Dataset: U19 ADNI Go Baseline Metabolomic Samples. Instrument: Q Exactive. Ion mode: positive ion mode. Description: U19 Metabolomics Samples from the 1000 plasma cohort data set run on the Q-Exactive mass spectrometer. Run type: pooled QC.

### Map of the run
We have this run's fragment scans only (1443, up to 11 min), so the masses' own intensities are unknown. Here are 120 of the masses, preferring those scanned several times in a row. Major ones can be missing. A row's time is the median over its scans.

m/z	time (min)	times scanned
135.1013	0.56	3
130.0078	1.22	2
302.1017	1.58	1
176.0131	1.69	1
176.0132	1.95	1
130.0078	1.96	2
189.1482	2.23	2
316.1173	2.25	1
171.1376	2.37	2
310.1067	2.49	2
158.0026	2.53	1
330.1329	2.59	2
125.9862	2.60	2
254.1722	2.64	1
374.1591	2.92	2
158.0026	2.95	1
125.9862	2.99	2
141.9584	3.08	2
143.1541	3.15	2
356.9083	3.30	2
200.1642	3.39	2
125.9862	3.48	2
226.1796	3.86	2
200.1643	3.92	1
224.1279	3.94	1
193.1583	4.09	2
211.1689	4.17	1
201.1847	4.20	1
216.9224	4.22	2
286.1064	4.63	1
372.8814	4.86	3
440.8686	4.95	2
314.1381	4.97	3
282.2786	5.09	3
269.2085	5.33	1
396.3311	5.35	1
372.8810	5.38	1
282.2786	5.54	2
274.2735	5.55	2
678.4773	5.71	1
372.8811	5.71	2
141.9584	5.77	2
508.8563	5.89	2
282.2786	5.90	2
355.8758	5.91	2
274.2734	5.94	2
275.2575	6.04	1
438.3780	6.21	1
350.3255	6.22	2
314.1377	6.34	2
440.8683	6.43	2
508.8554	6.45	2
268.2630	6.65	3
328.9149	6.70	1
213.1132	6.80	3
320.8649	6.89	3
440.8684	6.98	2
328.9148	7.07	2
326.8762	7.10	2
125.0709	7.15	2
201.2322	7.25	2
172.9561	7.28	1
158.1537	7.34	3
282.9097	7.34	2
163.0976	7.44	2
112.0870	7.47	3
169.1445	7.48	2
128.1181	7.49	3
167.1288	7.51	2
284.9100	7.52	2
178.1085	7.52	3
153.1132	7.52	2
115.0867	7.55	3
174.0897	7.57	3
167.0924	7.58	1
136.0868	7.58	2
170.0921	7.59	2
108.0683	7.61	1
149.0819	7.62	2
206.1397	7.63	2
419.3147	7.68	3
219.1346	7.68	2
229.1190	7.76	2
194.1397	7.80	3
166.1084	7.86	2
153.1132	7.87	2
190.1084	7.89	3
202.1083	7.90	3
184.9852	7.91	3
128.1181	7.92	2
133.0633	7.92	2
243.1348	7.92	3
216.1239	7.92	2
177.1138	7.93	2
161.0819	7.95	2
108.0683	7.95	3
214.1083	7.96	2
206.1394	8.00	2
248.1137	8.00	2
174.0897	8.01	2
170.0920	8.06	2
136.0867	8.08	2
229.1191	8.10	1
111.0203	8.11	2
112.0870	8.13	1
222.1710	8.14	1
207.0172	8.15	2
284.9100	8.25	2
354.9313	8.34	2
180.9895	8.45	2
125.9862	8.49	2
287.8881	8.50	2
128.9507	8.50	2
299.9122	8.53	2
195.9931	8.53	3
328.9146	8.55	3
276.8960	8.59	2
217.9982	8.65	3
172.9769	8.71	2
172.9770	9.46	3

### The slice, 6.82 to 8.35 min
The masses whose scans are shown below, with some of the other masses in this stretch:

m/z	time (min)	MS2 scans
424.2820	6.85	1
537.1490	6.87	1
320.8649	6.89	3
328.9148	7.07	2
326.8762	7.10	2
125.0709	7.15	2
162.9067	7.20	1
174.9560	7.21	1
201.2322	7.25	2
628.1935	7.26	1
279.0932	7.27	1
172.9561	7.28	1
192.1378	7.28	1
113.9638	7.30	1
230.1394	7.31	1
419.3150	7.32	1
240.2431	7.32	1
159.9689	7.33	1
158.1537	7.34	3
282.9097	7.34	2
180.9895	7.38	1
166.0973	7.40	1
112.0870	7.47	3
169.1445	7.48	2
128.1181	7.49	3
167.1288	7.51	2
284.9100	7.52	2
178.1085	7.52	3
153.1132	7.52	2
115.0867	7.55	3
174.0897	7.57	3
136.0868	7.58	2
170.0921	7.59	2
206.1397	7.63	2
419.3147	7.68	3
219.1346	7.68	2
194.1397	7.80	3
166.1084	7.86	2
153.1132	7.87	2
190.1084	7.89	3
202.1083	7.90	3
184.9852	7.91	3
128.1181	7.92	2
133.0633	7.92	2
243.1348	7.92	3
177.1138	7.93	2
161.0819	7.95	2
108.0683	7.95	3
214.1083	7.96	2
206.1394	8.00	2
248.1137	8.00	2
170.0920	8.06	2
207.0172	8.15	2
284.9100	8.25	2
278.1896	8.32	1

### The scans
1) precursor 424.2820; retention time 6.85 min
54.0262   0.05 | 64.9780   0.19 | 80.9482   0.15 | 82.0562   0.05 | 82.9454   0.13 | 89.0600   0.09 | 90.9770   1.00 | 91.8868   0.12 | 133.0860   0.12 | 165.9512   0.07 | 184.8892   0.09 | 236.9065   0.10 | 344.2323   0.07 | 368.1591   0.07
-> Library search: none. No formula scored well. Small ions: 133.0860 C6H13O3+, 89.0600 C4H9O2+.

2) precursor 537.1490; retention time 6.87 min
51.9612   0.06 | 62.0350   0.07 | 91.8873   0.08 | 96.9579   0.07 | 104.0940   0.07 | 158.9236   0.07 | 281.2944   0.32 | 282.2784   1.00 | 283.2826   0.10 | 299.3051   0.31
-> Likely siloxane background ion. A better scan would help confirm this.

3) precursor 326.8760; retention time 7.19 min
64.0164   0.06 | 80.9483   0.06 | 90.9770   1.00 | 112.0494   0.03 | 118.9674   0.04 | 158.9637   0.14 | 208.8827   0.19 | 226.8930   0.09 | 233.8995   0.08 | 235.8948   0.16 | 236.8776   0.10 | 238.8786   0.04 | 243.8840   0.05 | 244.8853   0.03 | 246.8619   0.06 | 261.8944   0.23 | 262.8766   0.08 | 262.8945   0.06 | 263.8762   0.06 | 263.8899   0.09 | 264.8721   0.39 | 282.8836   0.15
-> Likely inorganic or metal-containing ion.

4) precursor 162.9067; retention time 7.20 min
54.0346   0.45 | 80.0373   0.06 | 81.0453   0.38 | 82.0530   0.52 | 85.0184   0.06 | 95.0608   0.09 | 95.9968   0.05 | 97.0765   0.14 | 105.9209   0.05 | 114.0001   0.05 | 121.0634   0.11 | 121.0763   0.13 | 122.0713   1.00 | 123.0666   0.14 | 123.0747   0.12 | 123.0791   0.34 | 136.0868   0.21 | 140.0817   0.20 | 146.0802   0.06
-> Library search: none. No formula scored well.

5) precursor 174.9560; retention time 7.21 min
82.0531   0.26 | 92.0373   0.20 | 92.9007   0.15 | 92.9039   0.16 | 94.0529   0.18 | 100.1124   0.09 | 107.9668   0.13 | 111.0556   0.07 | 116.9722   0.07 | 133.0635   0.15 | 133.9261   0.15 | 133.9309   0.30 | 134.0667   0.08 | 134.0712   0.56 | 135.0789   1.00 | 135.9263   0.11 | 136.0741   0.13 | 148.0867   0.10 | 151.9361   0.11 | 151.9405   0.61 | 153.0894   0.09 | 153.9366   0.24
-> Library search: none. No formula scored well.

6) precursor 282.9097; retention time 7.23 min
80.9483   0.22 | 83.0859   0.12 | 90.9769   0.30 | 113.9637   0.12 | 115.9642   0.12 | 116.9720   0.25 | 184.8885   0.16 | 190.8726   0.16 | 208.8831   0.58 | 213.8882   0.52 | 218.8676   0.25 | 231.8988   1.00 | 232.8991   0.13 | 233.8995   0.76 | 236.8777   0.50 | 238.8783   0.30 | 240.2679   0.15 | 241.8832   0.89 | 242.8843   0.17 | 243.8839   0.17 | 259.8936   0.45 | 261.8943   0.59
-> Likely inorganic or metal-containing ion.

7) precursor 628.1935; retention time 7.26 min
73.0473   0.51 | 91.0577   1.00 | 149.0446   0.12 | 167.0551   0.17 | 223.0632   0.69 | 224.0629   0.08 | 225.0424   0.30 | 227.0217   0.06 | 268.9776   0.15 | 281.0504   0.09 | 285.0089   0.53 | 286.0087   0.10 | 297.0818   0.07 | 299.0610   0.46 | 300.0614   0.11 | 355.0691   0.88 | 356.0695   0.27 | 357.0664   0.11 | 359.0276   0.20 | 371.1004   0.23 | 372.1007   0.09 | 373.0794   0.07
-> Likely siloxane background ion.

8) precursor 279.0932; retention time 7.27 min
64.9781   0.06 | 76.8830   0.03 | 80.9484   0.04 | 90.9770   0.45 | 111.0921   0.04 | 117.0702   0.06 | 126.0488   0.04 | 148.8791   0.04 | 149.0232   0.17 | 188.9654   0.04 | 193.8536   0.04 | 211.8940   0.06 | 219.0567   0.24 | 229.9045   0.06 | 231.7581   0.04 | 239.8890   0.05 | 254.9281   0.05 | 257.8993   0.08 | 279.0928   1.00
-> Composition C18H16OP+; not identified further. A better scan would help confirm this.

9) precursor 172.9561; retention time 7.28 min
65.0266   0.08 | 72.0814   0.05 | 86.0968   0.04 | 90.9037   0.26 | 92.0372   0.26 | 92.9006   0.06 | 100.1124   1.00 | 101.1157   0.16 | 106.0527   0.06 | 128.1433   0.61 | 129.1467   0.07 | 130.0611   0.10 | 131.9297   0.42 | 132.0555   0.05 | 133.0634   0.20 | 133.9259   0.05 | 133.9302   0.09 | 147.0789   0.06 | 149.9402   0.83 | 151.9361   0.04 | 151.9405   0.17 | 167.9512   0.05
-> Likely inorganic or metal-containing ion. A better scan would help confirm this.

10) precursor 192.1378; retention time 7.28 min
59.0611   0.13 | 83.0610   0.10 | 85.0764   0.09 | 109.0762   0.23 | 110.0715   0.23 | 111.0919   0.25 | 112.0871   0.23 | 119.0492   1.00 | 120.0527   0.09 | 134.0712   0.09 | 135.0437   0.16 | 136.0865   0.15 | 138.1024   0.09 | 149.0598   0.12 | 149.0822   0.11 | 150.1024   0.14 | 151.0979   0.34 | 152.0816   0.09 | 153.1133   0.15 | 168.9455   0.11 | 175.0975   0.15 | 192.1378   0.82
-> Ion formula probably C12H18NO+.

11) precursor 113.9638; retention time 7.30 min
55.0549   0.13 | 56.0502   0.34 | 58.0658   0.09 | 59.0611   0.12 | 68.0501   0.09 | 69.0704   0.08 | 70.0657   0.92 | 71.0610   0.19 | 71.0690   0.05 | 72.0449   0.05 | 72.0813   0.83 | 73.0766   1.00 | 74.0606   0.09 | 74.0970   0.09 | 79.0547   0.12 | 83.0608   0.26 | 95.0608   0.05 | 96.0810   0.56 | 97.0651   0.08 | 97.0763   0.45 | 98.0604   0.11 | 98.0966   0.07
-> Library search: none. No formula scored well.

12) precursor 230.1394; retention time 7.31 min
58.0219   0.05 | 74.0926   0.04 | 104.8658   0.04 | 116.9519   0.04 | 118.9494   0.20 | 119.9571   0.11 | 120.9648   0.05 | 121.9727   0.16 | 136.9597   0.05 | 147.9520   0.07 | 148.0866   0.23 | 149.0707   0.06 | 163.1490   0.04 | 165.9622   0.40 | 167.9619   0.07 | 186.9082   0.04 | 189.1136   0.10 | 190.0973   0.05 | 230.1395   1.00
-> Ion formula probably C12H16N5+. This ion alone may not settle the call.

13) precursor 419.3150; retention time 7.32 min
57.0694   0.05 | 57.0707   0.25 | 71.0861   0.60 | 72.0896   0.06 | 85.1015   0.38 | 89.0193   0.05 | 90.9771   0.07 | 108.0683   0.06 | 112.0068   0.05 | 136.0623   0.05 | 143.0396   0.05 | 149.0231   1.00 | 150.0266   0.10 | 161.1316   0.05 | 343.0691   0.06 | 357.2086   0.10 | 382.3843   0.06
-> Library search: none. No formula scored well. Small ions: 149.0231 C8H5O3+, 136.0623 C5H6N5+, 85.1015 C6H13+, 57.0694 C4H9+.

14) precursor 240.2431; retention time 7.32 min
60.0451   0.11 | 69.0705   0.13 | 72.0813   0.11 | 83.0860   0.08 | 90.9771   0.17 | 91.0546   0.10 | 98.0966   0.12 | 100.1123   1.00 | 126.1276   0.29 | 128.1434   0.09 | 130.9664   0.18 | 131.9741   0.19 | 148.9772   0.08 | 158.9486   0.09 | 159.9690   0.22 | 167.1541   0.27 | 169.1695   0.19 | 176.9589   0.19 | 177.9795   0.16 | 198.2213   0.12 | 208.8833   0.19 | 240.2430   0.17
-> C14H30N3+; most likely C14H29N3 as [M+H]+. No structure assigned.
Assigned peaks:
- 69.0705 C5H9+
- 72.0813 C4H10N+
- 83.0860 C6H11+
- 91.0546 C7H7+
- 98.0966 C6H12N+
- 100.1123 C6H14N+
- 126.1276 C8H16N+
- 128.1434 C8H18N+
- 167.1541 C10H19N2+ loss of C4H11N
- 169.1695 C10H21N2+ loss of C4H9N
- 198.2213 C13H28N+ loss of CH2N2
- 240.2430 C14H30N3+ precursor

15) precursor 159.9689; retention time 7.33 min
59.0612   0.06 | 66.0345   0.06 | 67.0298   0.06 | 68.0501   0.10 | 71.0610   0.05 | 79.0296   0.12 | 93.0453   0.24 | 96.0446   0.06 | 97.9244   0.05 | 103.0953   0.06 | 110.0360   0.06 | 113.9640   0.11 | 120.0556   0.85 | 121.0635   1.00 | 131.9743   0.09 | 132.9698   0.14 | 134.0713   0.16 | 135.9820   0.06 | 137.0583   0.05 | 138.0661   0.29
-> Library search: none. No formula scored well. Losses from the precursor: CH2O2 to 113.9640.

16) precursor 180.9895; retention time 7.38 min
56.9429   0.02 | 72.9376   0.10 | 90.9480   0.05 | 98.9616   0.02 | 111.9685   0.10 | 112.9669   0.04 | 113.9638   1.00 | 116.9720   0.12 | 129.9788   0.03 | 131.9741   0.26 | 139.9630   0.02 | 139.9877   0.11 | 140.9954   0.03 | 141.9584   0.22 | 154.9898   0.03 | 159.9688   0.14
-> Likely inorganic or metal-containing ion.

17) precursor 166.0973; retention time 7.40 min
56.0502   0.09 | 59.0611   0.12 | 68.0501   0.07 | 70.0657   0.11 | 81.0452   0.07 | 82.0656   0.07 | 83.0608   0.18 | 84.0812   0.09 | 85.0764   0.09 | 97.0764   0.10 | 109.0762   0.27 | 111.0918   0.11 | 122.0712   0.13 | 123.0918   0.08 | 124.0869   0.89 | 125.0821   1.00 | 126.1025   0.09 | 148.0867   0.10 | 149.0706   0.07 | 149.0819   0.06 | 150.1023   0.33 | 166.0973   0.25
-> C8H12N3O+; most likely C8H11N3O as [M+H]+. No structure assigned. A better scan would help confirm this.
Ranked candidates for C8H11N3O [M+H]+:
- N-(2,5-dimethylpyrimidin-4-yl)acetamide, CC(=O)Nc1nc(C)ncc1C (in silico) (0.08)
- CC(=O)Nc1cnc(C)nc1C (in silico) (0.04)
- CC(=O)Nc1nc(C)cnc1C (in silico) (0.03)
- none of these (0.85)
Assigned peaks:
- 56.0502 C3H6N+
- 59.0611 C2H7N2+
- 68.0501 C4H6N+ loss of C4H6N2O
- 70.0657 C4H8N+ loss of C4H4N2O
- 81.0452 C4H5N2+ loss of C4H7NO
- 82.0656 C5H8N+ loss of C3H4N2O
- 83.0608 C4H7N2+ loss of C4H5NO
- 84.0812 C5H10N+ loss of C3H2N2O
- 85.0764 C4H9N2+ loss of C4H3NO
- 97.0764 C5H9N2+ loss of C3H3NO
- 109.0762 C6H9N2+ loss of C2H3NO
- 111.0918 C6H11N2+ loss of C2HNO
- 122.0712 C6H8N3+ loss of C2H4O
- 123.0918 C7H11N2+ loss of HNCO
- 124.0869 C6H10N3+ loss of C2H2O
- 148.0867 C8H10N3+ loss of H2O
- 149.0706 C8H9N2O+ loss of NH3
- 166.0973 C8H12N3O+ precursor

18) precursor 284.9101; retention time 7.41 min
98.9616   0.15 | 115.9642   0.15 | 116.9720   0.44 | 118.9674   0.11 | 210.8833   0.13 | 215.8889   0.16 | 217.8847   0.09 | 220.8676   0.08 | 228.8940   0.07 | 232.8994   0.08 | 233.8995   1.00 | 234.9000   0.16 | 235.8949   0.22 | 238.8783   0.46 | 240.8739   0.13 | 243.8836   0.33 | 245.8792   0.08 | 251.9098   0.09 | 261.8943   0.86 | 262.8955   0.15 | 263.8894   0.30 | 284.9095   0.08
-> Likely inorganic or metal-containing ion.

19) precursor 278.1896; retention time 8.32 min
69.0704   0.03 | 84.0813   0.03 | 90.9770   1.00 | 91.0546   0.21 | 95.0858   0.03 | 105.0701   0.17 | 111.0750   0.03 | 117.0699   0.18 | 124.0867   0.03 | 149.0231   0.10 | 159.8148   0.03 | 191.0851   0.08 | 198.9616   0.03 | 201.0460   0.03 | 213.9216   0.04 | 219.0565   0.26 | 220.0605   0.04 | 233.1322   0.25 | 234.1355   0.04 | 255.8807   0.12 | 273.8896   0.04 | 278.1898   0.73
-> Composition C20H24N+; not identified further. A better scan would help confirm this.

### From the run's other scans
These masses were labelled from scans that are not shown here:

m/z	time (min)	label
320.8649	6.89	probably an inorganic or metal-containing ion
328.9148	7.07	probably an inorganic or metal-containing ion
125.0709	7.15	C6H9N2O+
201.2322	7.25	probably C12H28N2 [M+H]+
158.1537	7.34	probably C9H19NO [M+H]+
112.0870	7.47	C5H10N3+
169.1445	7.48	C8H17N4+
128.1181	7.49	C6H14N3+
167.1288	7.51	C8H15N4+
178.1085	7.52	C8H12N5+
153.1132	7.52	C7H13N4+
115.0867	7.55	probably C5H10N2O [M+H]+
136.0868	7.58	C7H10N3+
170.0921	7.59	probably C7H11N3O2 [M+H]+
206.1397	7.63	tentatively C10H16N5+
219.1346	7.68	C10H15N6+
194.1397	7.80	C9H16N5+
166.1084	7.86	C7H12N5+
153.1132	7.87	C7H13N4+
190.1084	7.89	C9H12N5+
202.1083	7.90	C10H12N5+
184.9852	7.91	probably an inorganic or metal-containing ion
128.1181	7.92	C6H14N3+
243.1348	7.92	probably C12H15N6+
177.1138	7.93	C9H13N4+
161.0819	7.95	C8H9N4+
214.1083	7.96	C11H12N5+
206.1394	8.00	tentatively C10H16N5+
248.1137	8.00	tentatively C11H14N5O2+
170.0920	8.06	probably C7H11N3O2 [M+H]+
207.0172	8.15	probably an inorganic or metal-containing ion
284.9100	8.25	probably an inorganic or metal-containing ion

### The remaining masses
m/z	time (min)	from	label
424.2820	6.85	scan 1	no label
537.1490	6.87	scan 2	probably a siloxane background ion
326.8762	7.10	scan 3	probably an inorganic or metal-containing ion
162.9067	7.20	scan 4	no label
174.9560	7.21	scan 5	no label
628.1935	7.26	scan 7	probably a siloxane background ion
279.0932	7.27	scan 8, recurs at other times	probably C18H16OP+ (perhaps background, or a peak's tail)
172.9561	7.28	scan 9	probably an inorganic or metal-containing ion
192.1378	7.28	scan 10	tentatively C12H18NO+
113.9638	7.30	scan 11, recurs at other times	no label (perhaps background, or a peak's tail)
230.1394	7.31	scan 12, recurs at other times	tentatively C12H16N5+ (perhaps background, or a peak's tail)
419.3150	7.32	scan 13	no label
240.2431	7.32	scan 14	probably C14H29N3 [M+H]+
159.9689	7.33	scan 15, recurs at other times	no label (perhaps background, or a peak's tail)
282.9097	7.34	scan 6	probably an inorganic or metal-containing ion
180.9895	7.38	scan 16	probably an inorganic or metal-containing ion
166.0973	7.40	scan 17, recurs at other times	probably C8H11N3O [M+H]+ (perhaps background, or a peak's tail)
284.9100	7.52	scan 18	probably an inorganic or metal-containing ion
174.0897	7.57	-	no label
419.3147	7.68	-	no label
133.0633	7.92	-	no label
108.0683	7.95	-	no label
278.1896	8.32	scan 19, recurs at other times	probably C20H24N+ (perhaps background, or a peak's tail)